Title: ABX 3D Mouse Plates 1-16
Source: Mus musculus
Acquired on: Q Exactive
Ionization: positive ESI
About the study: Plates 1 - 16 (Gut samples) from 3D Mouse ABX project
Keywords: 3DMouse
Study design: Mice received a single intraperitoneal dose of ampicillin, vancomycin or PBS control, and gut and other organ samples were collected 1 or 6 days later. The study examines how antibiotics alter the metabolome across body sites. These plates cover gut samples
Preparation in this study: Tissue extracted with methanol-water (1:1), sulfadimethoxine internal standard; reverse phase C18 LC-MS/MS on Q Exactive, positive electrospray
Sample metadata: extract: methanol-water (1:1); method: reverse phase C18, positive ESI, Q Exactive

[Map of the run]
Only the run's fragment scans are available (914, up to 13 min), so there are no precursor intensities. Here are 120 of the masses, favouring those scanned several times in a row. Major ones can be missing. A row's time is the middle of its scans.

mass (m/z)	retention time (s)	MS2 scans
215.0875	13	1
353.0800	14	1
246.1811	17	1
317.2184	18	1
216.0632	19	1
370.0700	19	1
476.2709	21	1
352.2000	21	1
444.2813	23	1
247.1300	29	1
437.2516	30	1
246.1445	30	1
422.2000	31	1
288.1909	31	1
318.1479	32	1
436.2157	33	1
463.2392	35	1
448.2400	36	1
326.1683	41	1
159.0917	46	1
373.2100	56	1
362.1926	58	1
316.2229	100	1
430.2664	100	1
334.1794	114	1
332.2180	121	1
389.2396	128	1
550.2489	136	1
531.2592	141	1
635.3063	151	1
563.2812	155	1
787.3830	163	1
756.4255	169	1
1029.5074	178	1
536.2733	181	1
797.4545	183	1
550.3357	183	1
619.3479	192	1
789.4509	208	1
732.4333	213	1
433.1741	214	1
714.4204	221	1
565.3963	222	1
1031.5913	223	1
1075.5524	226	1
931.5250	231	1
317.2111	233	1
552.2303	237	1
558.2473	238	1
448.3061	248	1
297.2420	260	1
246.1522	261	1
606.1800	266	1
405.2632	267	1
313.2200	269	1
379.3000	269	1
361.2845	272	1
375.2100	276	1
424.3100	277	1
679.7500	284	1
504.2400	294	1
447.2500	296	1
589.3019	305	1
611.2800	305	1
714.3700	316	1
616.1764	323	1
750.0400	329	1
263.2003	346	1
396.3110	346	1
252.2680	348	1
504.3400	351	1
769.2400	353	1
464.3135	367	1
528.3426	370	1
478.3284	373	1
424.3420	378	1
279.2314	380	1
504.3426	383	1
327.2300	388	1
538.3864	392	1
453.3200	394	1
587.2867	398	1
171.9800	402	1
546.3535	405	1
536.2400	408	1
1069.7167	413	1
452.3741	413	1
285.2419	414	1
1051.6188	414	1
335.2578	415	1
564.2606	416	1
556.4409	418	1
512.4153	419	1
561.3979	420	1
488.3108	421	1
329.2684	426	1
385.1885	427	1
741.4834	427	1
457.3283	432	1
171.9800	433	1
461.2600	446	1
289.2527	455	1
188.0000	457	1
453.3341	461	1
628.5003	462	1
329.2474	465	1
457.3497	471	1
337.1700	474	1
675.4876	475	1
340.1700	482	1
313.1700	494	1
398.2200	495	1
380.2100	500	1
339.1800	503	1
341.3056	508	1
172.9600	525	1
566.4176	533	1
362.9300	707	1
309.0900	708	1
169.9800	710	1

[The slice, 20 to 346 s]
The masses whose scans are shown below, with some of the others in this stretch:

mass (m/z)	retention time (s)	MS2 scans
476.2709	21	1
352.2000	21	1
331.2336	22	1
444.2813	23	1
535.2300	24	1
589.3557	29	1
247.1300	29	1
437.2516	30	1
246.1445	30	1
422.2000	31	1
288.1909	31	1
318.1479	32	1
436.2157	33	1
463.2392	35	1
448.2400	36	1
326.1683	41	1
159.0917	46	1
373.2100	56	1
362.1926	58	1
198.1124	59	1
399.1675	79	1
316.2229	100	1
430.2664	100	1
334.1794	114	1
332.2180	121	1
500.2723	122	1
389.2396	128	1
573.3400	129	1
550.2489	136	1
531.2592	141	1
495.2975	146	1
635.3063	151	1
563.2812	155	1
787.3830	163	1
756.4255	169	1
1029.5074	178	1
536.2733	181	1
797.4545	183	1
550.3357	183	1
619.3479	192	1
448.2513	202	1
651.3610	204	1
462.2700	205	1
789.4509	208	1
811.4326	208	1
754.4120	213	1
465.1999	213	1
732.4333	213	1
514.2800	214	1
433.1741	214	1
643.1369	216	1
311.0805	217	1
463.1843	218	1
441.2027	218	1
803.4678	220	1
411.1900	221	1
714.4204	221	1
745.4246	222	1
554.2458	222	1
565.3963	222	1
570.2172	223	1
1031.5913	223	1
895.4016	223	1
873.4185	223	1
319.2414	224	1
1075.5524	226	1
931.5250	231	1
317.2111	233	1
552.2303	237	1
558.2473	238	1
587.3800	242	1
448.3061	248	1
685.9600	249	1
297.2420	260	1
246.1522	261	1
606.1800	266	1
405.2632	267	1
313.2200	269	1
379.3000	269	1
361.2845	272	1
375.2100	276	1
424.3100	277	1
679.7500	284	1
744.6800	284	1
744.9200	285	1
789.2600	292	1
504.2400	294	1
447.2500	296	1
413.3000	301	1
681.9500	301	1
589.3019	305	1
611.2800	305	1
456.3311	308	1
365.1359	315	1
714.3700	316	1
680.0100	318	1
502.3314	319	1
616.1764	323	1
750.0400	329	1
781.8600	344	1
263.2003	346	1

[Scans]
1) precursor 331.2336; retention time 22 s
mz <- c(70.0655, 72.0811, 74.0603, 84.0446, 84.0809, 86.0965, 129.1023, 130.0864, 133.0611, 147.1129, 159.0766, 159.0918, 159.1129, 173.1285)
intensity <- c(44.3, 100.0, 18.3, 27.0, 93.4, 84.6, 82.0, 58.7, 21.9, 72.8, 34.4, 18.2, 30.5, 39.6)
C15H31N4O4+; most likely C15H30N4O4 as [M+H]+. No structure assigned. Estimated probability 0.96.
Peak formulas, by exact mass: 70.0655 C4H8N+; 72.0811 C4H10N+; 74.0603 C3H8NO+; 84.0446 C4H6NO+; 84.0809 C5H10N+; 86.0965 C5H12N+; 129.1023 C6H13N2O+; 130.0864 C6H12NO2+; 133.0611 C4H9N2O3+ (loss of C11H22N2O); 147.1129 C6H15N2O2+ (loss of C9H16N2O2); 159.0766 C6H11N2O3+ (loss of C9H20N2O); 159.0918 C10H11N2+; 159.1129 C7H15N2O2+ (loss of C8H16N2O2); 173.1285 C8H17N2O2+ (loss of C7H14N2O2)

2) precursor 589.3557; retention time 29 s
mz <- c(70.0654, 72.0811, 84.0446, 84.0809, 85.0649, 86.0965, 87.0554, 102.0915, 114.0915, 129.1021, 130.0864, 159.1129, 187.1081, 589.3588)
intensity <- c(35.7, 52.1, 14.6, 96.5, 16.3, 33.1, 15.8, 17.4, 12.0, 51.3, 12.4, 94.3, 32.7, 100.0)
The ion is C26H49N6O9+. Another ion of the same compound would help confirm this. Estimated probability 0.92.
Peak formulas, by exact mass: 70.0654 C4H8N+; 72.0811 C4H10N+; 84.0446 C4H6NO+; 84.0809 C5H10N+; 85.0649 C5H9O+; 86.0965 C5H12N+; 87.0554 C3H7N2O+; 102.0915 C5H12NO+; 114.0915 C6H12NO+; 129.1021 C6H13N2O+; 130.0864 C6H12NO2+; 159.1129 C7H15N2O2+; 187.1081 C8H15N2O3+; 589.3588 C26H49N6O9+ (precursor)

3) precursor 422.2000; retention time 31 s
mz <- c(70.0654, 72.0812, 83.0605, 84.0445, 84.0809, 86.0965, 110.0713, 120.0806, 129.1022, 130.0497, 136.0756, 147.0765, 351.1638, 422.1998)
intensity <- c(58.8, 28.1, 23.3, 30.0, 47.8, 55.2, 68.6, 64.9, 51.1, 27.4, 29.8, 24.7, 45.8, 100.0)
The ion is C17H29N5NaO6+. Another ion of the same compound would help confirm this. Estimated probability 0.90.
Peak formulas, by exact mass: 70.0654 C4H8N+; 72.0812 C4H10N+; 83.0605 C4H7N2+; 84.0445 C4H6NO+; 84.0809 C5H10N+; 86.0965 C5H12N+; 110.0713 C5H8N3+; 120.0806 C8H10N+; 129.1022 C6H13N2O+; 130.0497 C5H8NO3+; 136.0756 C8H10NO+; 147.0765 C5H11N2O3+; 351.1638 C14H24N4NaO5+ (loss of C3H5NO); 422.1998 C17H29N5NaO6+ (precursor)

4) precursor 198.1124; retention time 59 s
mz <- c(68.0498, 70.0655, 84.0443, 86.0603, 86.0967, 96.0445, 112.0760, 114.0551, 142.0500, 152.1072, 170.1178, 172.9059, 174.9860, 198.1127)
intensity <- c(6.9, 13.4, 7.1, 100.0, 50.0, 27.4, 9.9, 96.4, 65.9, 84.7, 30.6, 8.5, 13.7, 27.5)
The ion is C10H16NO3+. Estimated probability 0.99.
Peak formulas, by exact mass: 68.0498 C4H6N+ (loss of C6H10O3); 70.0655 C4H8N+ (loss of C6H8O3); 84.0443 C4H6NO+ (loss of C6H10O2); 86.0603 C4H8NO+ (loss of C6H8O2); 86.0967 C5H12N+ (loss of C5H4O3); 96.0445 C5H6NO+ (loss of C5H10O2); 112.0760 C6H10NO+ (loss of C4H6O2); 114.0551 C5H8NO2+ (loss of C5H8O); 142.0500 C6H8NO3+ (loss of C4H8); 152.1072 C9H14NO+ (loss of CH2O2); 170.1178 C9H16NO2+ (loss of CO); 198.1127 C10H16NO3+ (precursor)

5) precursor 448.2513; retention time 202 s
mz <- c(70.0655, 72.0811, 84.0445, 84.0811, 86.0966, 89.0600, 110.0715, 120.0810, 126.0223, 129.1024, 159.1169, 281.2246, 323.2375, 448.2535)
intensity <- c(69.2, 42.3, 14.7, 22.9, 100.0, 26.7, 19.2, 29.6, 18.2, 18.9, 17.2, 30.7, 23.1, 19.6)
The ion is C25H38NO4S+. Another ion of the same compound would help confirm this. Estimated probability 0.96.
Peak formulas, by exact mass: 70.0655 C4H8N+; 72.0811 C4H10N+; 84.0445 C4H6NO+; 84.0811 C5H10N+; 86.0966 C5H12N+; 120.0810 C8H10N+; 126.0223 C2H8NO3S+; 159.1169 C12H15+; 323.2375 C23H31O+ (loss of C2H7NO3S); 448.2535 C25H38NO4S+ (precursor)

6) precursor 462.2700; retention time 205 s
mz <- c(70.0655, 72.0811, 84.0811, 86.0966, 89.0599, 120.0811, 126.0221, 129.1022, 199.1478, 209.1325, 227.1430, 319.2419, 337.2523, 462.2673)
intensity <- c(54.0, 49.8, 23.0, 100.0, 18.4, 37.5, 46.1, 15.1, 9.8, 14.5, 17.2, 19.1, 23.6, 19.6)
Best ion formula, uncertain: C22H40NO9+. This spectrum alone may not be enough to confirm it. Estimated probability 0.59.
Peak formulas, by exact mass: 89.0599 C4H9O2+; 199.1478 C15H19+; 209.1325 C16H17+; 227.1430 C16H19O+; 462.2673 C22H40NO9+ (precursor)

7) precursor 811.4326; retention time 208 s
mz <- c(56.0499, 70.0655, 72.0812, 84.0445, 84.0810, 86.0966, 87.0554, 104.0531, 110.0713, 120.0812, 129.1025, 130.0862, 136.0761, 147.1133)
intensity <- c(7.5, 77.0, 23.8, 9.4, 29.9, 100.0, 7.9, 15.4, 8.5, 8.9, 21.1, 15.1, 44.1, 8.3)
C38H60N8NaO10+; most likely C38H60N8O10 as [M+Na]+. No structure assigned. Another ion of the same compound would help confirm this. Estimated probability 0.89.
Peak formulas, by exact mass: 56.0499 C3H6N+; 70.0655 C4H8N+; 72.0812 C4H10N+; 84.0445 C4H6NO+; 84.0810 C5H10N+; 86.0966 C5H12N+; 87.0554 C3H7N2O+; 110.0713 C5H8N3+; 120.0812 C8H10N+; 129.1025 C6H13N2O+; 130.0862 C6H12NO2+; 136.0761 C8H10NO+; 147.1133 C6H15N2O2+

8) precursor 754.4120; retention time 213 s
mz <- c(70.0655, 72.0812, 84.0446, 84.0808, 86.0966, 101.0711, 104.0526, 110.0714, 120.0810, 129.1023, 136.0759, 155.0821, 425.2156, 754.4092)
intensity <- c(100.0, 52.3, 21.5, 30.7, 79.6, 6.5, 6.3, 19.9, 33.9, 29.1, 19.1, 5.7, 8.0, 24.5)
C36H57N7NaO9+; most likely C36H57N7O9 as [M+Na]+. No structure assigned. Another ion of the same compound would help confirm this. Estimated probability 0.84.
Peak formulas, by exact mass: 70.0655 C4H8N+; 72.0812 C4H10N+; 84.0446 C4H6NO+; 84.0808 C5H10N+; 86.0966 C5H12N+; 101.0711 C4H9N2O+; 110.0714 C5H8N3+; 120.0810 C8H10N+; 129.1023 C6H13N2O+; 136.0759 C8H10NO+; 155.0821 C7H11N2O2+; 754.4092 C36H57N7NaO9+ (precursor)

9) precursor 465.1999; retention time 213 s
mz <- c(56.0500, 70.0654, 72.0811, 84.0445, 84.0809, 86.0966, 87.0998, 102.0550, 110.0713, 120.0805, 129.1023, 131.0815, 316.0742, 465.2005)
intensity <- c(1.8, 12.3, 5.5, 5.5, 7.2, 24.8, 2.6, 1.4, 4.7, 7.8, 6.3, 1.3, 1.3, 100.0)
C24H30N2NaO6+; most likely C24H30N2O6 as [M+Na]+. No structure assigned. Another ion of the same compound would help confirm this. Estimated probability 0.88.
Peak formulas, by exact mass: 56.0500 C3H6N+; 70.0654 C4H8N+; 72.0811 C4H10N+; 84.0445 C4H6NO+; 84.0809 C5H10N+; 86.0966 C5H12N+; 102.0550 C4H8NO2+; 120.0805 C8H10N+; 129.1023 C6H13N2O+; 131.0815 C5H11N2O2+; 465.2005 C24H30N2NaO6+ (precursor)

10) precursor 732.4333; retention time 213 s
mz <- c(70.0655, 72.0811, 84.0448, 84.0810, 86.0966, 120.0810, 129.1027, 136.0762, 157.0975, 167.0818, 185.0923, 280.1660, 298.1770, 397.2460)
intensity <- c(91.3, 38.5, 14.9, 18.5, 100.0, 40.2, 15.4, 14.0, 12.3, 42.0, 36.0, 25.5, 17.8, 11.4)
Small ions: 167.0818 C8H11N2O2+, 157.0975 C7H13N2O2+, 136.0762 C8H10NO+, 129.1027 C6H13N2O+, 120.0810 C8H10N+, 86.0966 C5H12N+, 84.0810 C5H10N+, 84.0448 C4H6NO+, 72.0811 C4H10N+, 70.0655 C4H8N+.

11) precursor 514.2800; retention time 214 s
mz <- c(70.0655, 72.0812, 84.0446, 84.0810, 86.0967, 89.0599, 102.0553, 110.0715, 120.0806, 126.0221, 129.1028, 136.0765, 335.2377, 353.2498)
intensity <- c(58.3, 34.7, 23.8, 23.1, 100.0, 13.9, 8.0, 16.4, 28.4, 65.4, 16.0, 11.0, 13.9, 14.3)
Small ions: 129.1028 C6H13N2O+, 120.0806 C8H10N+, 110.0715 C5H8N3+, 102.0553 C4H8NO2+, 89.0599 C4H9O2+, 86.0967 C5H12N+, 84.0810 C5H10N+, 84.0446 C4H6NO+, 72.0812 C4H10N+, 70.0655 C4H8N+.

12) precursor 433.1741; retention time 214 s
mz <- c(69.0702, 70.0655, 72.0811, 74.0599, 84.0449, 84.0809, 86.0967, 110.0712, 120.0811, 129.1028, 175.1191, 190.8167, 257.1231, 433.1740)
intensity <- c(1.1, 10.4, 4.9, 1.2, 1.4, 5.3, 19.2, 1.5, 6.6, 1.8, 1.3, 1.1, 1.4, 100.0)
Best ion formula, uncertain: C23H26N2NaO5+. Estimated probability 0.70.
Peak formulas, by exact mass: 69.0702 C5H9+; 70.0655 C4H8N+; 72.0811 C4H10N+; 74.0599 C3H8NO+; 84.0449 C4H6NO+; 84.0809 C5H10N+; 86.0967 C5H12N+; 120.0811 C8H10N+; 129.1028 C6H13N2O+; 433.1740 C23H26N2NaO5+ (precursor)

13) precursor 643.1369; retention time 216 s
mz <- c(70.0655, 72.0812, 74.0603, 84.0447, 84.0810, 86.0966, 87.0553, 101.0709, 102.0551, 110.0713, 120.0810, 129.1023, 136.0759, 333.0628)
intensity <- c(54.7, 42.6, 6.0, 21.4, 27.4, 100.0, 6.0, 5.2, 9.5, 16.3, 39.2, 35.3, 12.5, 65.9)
[2M+Na]+ of C12H14N4O4S, probably Sulfadimethoxine, COc1cc(NS(=O)(=O)c2ccc(N)cc2)nc(OC)n1. Another ion of the same compound would help confirm this. Estimated probability 0.74.
Peak formulas, by exact mass: 70.0655 C4H8N+; 72.0812 C4H10N+; 74.0603 C3H8NO+; 84.0447 C4H6NO+; 84.0810 C5H10N+; 86.0966 C5H12N+; 87.0553 C3H7N2O+; 101.0709 C4H9N2O+; 102.0551 C4H8NO2+; 110.0713 C5H8N3+; 120.0810 C8H10N+; 129.1023 C6H13N2O+; 136.0759 C8H10NO+

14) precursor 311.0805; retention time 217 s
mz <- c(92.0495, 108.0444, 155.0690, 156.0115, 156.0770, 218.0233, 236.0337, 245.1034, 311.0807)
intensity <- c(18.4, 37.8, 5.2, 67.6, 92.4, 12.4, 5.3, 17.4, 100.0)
Comes out with scan 13, and together they fit one molecule, C12H14N4O4S, as [2M+Na]+ there and [M+H]+ here. C12H14N4O4S, seen as [M+H]+. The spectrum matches Sulfadimethoxine, COc1cc(NS(=O)(=O)c2ccc(N)cc2)nc(OC)n1 (MSI level 2). Ambiguous: Sulfadoxine (COc1ncnc(NS(=O)(=O)c2ccc(N)cc2)c1OC) fits too.
Peak formulas, by exact mass: 92.0495 C6H6N+; 108.0444 C6H6NO+; 156.0115 C6H6NO2S+ (loss of C6H9N3O2); 156.0770 C6H10N3O2+ (loss of C6H5NO2S); 218.0233 C6H8N3O4S+ (loss of C6H7N); 245.1034 C12H13N4O2+ (loss of H2O2S); 311.0807 C12H15N4O4S+ (precursor)

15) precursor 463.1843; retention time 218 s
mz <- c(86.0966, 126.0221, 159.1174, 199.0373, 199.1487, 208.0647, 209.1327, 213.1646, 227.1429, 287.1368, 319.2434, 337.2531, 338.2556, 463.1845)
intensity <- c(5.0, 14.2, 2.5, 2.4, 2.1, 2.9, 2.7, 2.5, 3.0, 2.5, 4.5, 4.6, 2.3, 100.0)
Tentatively Diferuloyl putrescine, COc1cc(C=CC(=O)NCCCCNC(=O)C=Cc2ccc(O)c(OC)c2)ccc1O (C24H28N2O6, [M+Na]+). Estimated probability 0.68.
Structure candidates for C24H28N2O6 [M+Na]+, most likely first: 68% Diferuloyl putrescine, COc1cc(C=CC(=O)NCCCCNC(=O)C=Cc2ccc(O)c(OC)c2)ccc1O; 4% COc1ccc(C=CC(=O)NCCCCNC(=O)C=Cc2ccc(OC)c(O)c2)cc1O; 28% something else
Peak formulas, by exact mass: 86.0966 C5H12N+; 159.1174 C12H15+; 199.0373 C10H8NaO3+; 199.1487 C15H19+; 209.1327 C16H17+; 213.1646 C16H21+; 227.1429 C16H19O+; 287.1368 C14H20N2NaO3+ (loss of C10H8O3); 463.1845 C24H28N2NaO6+ (precursor)

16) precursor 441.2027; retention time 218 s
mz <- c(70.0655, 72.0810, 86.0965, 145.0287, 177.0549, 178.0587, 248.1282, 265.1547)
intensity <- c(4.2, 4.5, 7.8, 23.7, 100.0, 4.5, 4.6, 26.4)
Comes out with scan 15, and the two masses fit one molecule, C24H28N2O6, as [M+Na]+ there and [M+H]+ here. [M+H]+ of C24H28N2O6. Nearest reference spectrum Diferuloyl putrescine, COc1cc(C=CC(=O)NCCCCNC(=O)C=Cc2ccc(O)c(OC)c2)ccc1O; the fit is partial, so an isomer is as likely.
Peak formulas, by exact mass: 145.0287 C9H5O2+; 177.0549 C10H9O3+; 248.1282 C14H18NO3+ (loss of C10H11NO3); 265.1547 C14H21N2O3+ (loss of C10H8O3)

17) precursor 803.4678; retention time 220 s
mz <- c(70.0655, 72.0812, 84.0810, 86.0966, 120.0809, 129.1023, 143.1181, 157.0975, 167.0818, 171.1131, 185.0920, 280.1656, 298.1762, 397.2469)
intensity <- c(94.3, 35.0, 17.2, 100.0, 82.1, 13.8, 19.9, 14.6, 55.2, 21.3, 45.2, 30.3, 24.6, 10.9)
Best ion formula, uncertain: C39H63N8O10+. Estimated probability 0.59.
Peak formulas, by exact mass: 70.0655 C4H8N+; 72.0812 C4H10N+; 84.0810 C5H10N+; 86.0966 C5H12N+; 120.0809 C8H10N+; 129.1023 C6H13N2O+; 143.1181 C7H15N2O+; 157.0975 C7H13N2O2+; 167.0818 C8H11N2O2+; 171.1131 C8H15N2O2+; 185.0920 C8H13N2O3+; 280.1656 C14H22N3O3+; 298.1762 C14H24N3O4+; 397.2469 C20H29N8O+

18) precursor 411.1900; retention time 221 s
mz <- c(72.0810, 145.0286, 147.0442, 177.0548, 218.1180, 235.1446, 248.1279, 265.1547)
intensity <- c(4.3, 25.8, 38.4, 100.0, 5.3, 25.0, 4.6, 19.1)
[M+H]+ of C23H26N2O5, probably COc1cc(C=CC(=O)NCCCCNC(=O)C=Cc2ccc(O)cc2)ccc1O. Estimated probability 0.73.
Structure candidates for C23H26N2O5 [M+H]+, most likely first: 73% COc1cc(C=CC(=O)NCCCCNC(=O)C=Cc2ccc(O)cc2)ccc1O; 4% Coumaroyl feruloylputrescine, COc1cc(C=CC(=O)N(CCCCN)C(=O)C=Cc2ccc(O)cc2)ccc1O; 23% something else
Peak formulas, by exact mass: 72.0810 C4H10N+; 145.0286 C9H5O2+; 147.0442 C9H7O2+ coumaroyl acylium; 177.0548 C10H9O3+ feruloyl acylium; 218.1180 C13H16NO2+ (*CCCCNC(=O)C=Cc1ccc(O)cc1); 235.1446 C13H19N2O2+ (*NCCCCNC(=O)C=Cc1ccc(O)cc1); 248.1279 C14H18NO3+ (*CCCCNC(=O)C=Cc1ccc(O)c(OC)c1); 265.1547 C14H21N2O3+ (loss of C9H6O2)

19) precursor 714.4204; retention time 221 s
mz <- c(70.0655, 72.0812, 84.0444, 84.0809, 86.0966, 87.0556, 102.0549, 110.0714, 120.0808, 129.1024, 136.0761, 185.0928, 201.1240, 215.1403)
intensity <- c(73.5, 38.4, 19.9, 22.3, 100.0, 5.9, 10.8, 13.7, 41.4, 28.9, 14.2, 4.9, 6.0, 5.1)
Small ions: 136.0761 C8H10NO+, 129.1024 C6H13N2O+, 120.0808 C8H10N+, 110.0714 C5H8N3+, 102.0549 C4H8NO2+, 87.0556 C3H7N2O+, 86.0966 C5H12N+, 84.0809 C5H10N+, 84.0444 C4H6NO+, 72.0812 C4H10N+, 70.0655 C4H8N+.

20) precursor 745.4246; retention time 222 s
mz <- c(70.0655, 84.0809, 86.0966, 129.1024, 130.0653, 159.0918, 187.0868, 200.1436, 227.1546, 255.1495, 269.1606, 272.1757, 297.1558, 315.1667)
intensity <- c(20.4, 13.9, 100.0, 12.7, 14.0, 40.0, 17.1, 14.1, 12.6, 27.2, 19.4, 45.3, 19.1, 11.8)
Best ion formula, uncertain: C36H57N8O9+. Estimated probability 0.53.
Peak formulas, by exact mass: 70.0655 C4H8N+; 84.0809 C5H10N+; 86.0966 C5H12N+; 129.1024 C6H13N2O+; 130.0653 C9H8N+; 159.0918 C10H11N2+; 187.0868 C11H11N2O+; 200.1436 C14H18N+; 227.1546 C15H19N2+; 255.1495 C16H19N2O+; 272.1757 C16H22N3O+; 315.1667 C13H23N4O5+

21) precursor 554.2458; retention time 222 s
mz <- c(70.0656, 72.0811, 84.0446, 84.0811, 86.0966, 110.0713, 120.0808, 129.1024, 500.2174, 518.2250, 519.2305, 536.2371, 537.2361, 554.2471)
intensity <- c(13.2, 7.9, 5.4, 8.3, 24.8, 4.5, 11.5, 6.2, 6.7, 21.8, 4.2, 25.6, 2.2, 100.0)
Precursor loses H2O to 536.2371, 2 H2O to 518.2250. Small ions: 129.1024 C6H13N2O+, 120.0808 C8H10N+, 110.0713 C5H8N3+, 86.0966 C5H12N+, 84.0811 C5H10N+, 84.0446 C4H6NO+, 72.0811 C4H10N+, 70.0656 C4H8N+. Candidate ion formulas, none certain: C27H37N3NaO8+ 0.18.

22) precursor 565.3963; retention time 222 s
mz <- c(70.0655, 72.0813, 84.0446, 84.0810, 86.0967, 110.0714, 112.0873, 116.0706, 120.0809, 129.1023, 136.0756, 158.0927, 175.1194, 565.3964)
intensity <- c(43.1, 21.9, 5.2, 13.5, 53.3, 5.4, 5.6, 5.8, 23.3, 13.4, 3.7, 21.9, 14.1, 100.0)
[M+H]+ of C30H52N4O6; a weak lead is Arg-CA, CC(CCC(=O)NC(CCCNC(=N)N)C(=O)O)C1CCC2C3C(O)CC4CC(O)CCC4(C)C3CC(O)C12C or something close to it. Estimated probability 0.64.
Peak formulas, by exact mass: 70.0655 C4H8N+; 72.0813 C4H10N+; 84.0446 C4H6NO+; 84.0810 C5H10N+; 86.0967 C5H12N+; 110.0714 C5H8N3+; 112.0873 C5H10N3+; 116.0706 C5H10NO2+; 120.0809 C8H10N+; 129.1023 C6H13N2O+; 136.0756 C8H10NO+; 158.0927 C6H12N3O2+; 175.1194 C6H15N4O2+; 565.3964 C30H53N4O6+ (precursor)

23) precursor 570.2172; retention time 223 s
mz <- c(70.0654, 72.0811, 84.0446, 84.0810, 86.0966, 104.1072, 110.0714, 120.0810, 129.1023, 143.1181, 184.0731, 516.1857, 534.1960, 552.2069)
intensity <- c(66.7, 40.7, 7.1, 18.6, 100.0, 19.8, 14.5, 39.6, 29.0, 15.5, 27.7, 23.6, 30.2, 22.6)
Precursor loses H2O to 552.2069, 2 H2O to 534.1960, 3 H2O to 516.1857. Small ions: 143.1181 C7H15N2O+, 129.1023 C6H13N2O+, 120.0810 C8H10N+, 110.0714 C5H8N3+, 104.1072 C5H14NO+, 86.0966 C5H12N+, 84.0810 C5H10N+, 84.0446 C4H6NO+, 72.0811 C4H10N+, 70.0654 C4H8N+. Candidate ion formulas, none certain: C25H33N5NaO9+ 0.31; C31H32N5O4S+ 0.17.

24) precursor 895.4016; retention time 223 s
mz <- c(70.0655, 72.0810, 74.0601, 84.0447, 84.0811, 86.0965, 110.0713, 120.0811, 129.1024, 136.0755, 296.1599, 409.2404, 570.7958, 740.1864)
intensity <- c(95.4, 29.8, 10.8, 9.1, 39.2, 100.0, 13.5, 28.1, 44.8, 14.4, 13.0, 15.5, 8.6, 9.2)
Small ions: 136.0755 C8H10NO+, 129.1024 C6H13N2O+, 120.0811 C8H10N+, 110.0713 C5H8N3+, 86.0965 C5H12N+, 84.0811 C5H10N+, 84.0447 C4H6NO+, 74.0601 C3H8NO+, 72.0810 C4H10N+, 70.0655 C4H8N+.

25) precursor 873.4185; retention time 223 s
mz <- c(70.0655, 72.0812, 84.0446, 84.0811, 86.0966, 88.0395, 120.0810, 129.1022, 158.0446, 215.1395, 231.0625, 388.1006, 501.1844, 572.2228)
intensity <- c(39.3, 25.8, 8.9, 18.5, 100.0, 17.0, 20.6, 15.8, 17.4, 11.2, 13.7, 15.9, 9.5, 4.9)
Small ions: 129.1022 C6H13N2O+, 120.0810 C8H10N+, 88.0395 C3H6NO2+, 86.0966 C5H12N+, 84.0811 C5H10N+, 84.0446 C4H6NO+, 72.0812 C4H10N+, 70.0655 C4H8N+.

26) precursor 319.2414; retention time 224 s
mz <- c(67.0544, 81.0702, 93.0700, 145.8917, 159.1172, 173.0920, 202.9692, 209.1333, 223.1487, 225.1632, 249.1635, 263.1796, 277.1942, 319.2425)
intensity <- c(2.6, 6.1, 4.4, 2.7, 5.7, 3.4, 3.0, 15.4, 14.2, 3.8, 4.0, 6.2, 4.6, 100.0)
Best ion formula, uncertain: C24H31+. A better scan would help confirm this. Estimated probability 0.67.
Peak formulas, by exact mass: 67.0544 C5H7+; 81.0702 C6H9+; 93.0700 C7H9+; 159.1172 C12H15+ (loss of C12H16); 209.1333 C16H17+ (loss of C8H14); 223.1487 C17H19+ (loss of C7H12); 225.1632 C17H21+ (loss of C7H10); 249.1635 C19H21+ (loss of C5H10); 263.1796 C20H23+ (loss of C4H8); 319.2425 C24H31+ (precursor)

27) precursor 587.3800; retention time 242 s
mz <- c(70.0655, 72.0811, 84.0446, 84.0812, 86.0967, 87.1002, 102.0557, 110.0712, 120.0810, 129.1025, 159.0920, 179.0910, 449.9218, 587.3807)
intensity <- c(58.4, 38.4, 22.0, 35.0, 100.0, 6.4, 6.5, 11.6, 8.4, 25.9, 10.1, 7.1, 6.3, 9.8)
The ion is C32H51N4O6+. Another ion of the same compound would help confirm this. Estimated probability 0.96.
Peak formulas, by exact mass: 70.0655 C4H8N+; 72.0811 C4H10N+; 84.0446 C4H6NO+; 84.0812 C5H10N+; 86.0967 C5H12N+; 102.0557 C4H8NO2+; 110.0712 C5H8N3+; 120.0810 C8H10N+; 129.1025 C6H13N2O+; 159.0920 C10H11N2+; 179.0910 C7H15O5+; 587.3807 C32H51N4O6+ (precursor)

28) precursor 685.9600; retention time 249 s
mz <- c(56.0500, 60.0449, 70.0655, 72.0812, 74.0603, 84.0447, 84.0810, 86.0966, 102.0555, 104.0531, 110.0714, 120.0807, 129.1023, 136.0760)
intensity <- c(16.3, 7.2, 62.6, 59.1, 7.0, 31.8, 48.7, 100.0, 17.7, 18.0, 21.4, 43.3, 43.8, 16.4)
Small ions: 136.0760 C8H10NO+, 129.1023 C6H13N2O+, 120.0807 C8H10N+, 110.0714 C5H8N3+, 102.0555 C4H8NO2+, 86.0966 C5H12N+, 84.0810 C5H10N+, 84.0447 C4H6NO+, 74.0603 C3H8NO+, 72.0812 C4H10N+, 70.0655 C4H8N+, 60.0449 C2H6NO+, 56.0500 C3H6N+.

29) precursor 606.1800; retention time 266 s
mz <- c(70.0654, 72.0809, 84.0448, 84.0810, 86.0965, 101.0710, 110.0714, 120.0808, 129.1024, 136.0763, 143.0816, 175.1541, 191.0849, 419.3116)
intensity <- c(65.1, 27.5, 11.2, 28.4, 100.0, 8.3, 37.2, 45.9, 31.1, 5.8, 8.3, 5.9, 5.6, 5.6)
Small ions: 143.0816 C6H11N2O2+, 136.0763 C8H10NO+, 129.1024 C6H13N2O+, 120.0808 C8H10N+, 110.0714 C5H8N3+, 101.0710 C4H9N2O+, 86.0965 C5H12N+, 84.0810 C5H10N+, 84.0448 C4H6NO+, 72.0809 C4H10N+, 70.0654 C4H8N+.

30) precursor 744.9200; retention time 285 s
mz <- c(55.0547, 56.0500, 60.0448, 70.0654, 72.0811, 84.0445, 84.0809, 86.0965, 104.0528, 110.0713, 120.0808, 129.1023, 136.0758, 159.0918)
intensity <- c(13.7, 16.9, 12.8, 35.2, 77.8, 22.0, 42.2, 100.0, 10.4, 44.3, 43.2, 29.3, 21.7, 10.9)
Small ions: 159.0918 C10H11N2+, 136.0758 C8H10NO+, 129.1023 C6H13N2O+, 120.0808 C8H10N+, 110.0713 C5H8N3+, 86.0965 C5H12N+, 84.0809 C5H10N+, 84.0445 C4H6NO+, 72.0811 C4H10N+, 70.0654 C4H8N+, 60.0448 C2H6NO+, 56.0500 C3H6N+, 55.0547 C4H7+.

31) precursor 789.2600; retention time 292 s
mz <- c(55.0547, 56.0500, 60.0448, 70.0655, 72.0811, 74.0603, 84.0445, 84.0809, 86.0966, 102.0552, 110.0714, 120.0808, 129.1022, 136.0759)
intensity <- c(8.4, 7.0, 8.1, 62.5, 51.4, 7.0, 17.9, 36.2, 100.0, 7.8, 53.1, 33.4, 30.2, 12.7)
Small ions: 136.0759 C8H10NO+, 129.1022 C6H13N2O+, 120.0808 C8H10N+, 110.0714 C5H8N3+, 102.0552 C4H8NO2+, 86.0966 C5H12N+, 84.0809 C5H10N+, 84.0445 C4H6NO+, 74.0603 C3H8NO+, 72.0811 C4H10N+, 70.0655 C4H8N+, 60.0448 C2H6NO+, 56.0500 C3H6N+, 55.0547 C4H7+.

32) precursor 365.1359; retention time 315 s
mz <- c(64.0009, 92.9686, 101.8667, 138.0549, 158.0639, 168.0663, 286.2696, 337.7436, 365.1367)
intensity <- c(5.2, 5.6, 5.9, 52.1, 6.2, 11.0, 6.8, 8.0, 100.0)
Small ions: 168.0663 C8H10NO3+, 138.0549 C7H8NO2+.

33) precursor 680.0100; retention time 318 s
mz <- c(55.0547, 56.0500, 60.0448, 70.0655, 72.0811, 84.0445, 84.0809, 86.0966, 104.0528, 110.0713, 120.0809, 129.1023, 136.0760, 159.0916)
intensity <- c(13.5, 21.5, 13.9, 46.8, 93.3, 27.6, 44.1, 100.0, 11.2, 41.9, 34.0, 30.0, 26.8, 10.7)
Small ions: 159.0916 C10H11N2+, 136.0760 C8H10NO+, 129.1023 C6H13N2O+, 120.0809 C8H10N+, 110.0713 C5H8N3+, 86.0966 C5H12N+, 84.0809 C5H10N+, 84.0445 C4H6NO+, 72.0811 C4H10N+, 70.0655 C4H8N+, 60.0448 C2H6NO+, 56.0500 C3H6N+, 55.0547 C4H7+.

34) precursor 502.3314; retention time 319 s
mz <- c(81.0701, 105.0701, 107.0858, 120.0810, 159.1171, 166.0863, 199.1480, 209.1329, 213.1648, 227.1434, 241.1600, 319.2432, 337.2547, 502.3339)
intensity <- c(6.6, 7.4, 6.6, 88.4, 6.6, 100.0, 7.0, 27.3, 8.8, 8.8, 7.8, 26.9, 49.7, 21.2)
The ion is C33H44NO3+. Estimated probability 0.98. Likely class: Steroids and steroid derivatives. May be an in-source fragment.
Peak formulas, by exact mass: 81.0701 C6H9+; 105.0701 C8H9+; 107.0858 C8H11+; 120.0810 C8H10N+; 159.1171 C12H15+; 166.0863 C9H12NO2+; 199.1480 C15H19+; 209.1329 C16H17+; 213.1648 C16H21+; 227.1434 C16H19O+; 319.2432 C24H31+ (loss of C9H13NO3); 502.3339 C33H44NO3+ (precursor)

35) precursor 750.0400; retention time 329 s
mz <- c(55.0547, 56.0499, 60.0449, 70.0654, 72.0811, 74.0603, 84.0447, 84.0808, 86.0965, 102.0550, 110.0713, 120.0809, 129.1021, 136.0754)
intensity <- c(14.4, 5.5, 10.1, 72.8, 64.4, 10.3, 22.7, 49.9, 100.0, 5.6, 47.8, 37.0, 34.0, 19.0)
Small ions: 136.0754 C8H10NO+, 129.1021 C6H13N2O+, 120.0809 C8H10N+, 110.0713 C5H8N3+, 102.0550 C4H8NO2+, 86.0965 C5H12N+, 84.0808 C5H10N+, 84.0447 C4H6NO+, 74.0603 C3H8NO+, 72.0811 C4H10N+, 70.0654 C4H8N+, 60.0449 C2H6NO+, 56.0499 C3H6N+, 55.0547 C4H7+.

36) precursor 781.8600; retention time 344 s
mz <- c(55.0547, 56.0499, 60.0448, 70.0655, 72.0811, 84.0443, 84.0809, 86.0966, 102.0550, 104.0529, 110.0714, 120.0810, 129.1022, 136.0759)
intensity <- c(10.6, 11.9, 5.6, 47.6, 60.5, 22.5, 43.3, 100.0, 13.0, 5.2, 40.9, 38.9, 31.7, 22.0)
Small ions: 136.0759 C8H10NO+, 129.1022 C6H13N2O+, 120.0810 C8H10N+, 110.0714 C5H8N3+, 102.0550 C4H8NO2+, 86.0966 C5H12N+, 84.0809 C5H10N+, 84.0443 C4H6NO+, 72.0811 C4H10N+, 70.0655 C4H8N+, 60.0448 C2H6NO+, 56.0499 C3H6N+, 55.0547 C4H7+.

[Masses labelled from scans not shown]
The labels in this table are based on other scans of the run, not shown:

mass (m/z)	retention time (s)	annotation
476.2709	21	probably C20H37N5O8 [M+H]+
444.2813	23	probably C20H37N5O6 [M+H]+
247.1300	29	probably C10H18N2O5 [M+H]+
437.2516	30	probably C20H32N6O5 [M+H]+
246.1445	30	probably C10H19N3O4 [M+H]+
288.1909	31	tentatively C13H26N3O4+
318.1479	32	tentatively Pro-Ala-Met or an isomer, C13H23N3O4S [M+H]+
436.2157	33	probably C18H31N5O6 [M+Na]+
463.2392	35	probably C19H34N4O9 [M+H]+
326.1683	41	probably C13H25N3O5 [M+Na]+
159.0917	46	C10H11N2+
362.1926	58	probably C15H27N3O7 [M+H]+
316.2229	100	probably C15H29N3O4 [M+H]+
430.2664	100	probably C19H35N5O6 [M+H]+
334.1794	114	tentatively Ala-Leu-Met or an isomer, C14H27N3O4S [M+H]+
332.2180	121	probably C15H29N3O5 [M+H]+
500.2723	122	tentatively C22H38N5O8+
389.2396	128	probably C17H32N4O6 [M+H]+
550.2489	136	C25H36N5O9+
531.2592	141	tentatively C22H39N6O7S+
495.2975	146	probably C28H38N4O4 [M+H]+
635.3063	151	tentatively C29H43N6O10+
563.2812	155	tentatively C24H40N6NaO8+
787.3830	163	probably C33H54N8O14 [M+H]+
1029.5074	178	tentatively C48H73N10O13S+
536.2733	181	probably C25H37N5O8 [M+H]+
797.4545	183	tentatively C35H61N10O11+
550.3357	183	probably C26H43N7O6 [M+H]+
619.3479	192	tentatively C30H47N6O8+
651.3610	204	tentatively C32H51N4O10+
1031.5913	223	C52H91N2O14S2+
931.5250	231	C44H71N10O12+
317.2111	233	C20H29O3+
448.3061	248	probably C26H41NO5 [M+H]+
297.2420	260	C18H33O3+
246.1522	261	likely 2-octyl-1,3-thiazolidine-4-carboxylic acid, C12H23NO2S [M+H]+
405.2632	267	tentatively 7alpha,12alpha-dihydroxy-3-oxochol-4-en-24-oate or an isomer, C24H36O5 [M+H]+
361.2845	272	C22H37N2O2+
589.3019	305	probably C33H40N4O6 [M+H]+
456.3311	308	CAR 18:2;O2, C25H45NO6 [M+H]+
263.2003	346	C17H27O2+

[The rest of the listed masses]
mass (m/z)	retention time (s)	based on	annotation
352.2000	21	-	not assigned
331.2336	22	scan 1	probably C15H30N4O4 [M+H]+
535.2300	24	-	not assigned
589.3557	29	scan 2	probably C26H49N6O9+
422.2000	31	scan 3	probably C17H29N5NaO6+
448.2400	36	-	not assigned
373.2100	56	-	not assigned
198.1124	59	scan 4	C10H16NO3+
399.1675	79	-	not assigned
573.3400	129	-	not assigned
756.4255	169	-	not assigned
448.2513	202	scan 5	probably C25H38NO4S+
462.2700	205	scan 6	tentatively C22H40NO9+
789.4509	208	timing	probably [M+H]+ of the molecule that gives 811.4326 (C38H60N8O10)
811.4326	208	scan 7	probably C38H60N8O10 [M+Na]+
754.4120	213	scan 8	probably C36H57N7O9 [M+Na]+
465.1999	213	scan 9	probably C24H30N2O6 [M+Na]+
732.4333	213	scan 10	not assigned
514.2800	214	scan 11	not assigned
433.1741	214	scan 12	tentatively C23H26N2NaO5+
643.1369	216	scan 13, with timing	probably [2M+Na]+ of the molecule that gives 311.0805 (putatively Sulfadimethoxine or an isomer), often an added standard
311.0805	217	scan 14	putatively Sulfadimethoxine or an isomer, C12H14N4O4S [M+H]+, often an added standard
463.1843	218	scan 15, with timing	probably [M+Na]+ of the molecule that gives 441.2027 (tentatively Diferuloyl putrescine or an isomer)
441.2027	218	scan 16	tentatively Diferuloyl putrescine or an isomer, C24H28N2O6 [M+H]+
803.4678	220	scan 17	tentatively C39H63N8O10+
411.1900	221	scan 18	likely COc1cc(C=CC(=O)NCCCCNC(=O)C=Cc2ccc(O)cc2)ccc1O, C23H26N2O5 [M+H]+
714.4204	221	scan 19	not assigned
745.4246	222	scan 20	tentatively C36H57N8O9+
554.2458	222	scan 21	not assigned
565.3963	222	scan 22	tentatively Arg-CA or an isomer, C30H52N4O6 [M+H]+
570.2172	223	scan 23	not assigned
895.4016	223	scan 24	not assigned
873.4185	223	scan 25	not assigned
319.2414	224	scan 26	tentatively C24H31+
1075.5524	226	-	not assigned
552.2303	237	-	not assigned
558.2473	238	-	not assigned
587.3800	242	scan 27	probably C32H51N4O6+
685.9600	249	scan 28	not assigned
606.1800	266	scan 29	not assigned
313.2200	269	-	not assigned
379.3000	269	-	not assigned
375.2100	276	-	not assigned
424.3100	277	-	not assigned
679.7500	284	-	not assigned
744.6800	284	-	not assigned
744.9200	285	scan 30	not assigned
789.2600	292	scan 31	not assigned
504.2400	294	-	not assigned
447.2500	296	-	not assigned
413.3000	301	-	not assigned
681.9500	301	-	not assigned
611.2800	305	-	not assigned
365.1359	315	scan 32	not assigned
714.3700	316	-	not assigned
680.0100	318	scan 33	not assigned
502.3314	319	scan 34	C33H44NO3+
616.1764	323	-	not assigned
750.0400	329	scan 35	not assigned
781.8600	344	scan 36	not assigned

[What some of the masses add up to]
- At 208 s, 2 masses probably come from one molecule, C38H60N8O10: 811.4326 [M+Na]+ and 789.4509 [M+H]+.
- At 217 s, 2 masses probably come from one molecule, putatively Sulfadimethoxine or an isomer (C12H14N4O4S), often an added standard: 311.0805 [M+H]+ and 643.1369 [2M+Na]+.
- At 218 s, 2 masses probably come from one molecule, tentatively Diferuloyl putrescine or an isomer (C24H28N2O6): 441.2027 [M+H]+ and 463.1843 [M+Na]+.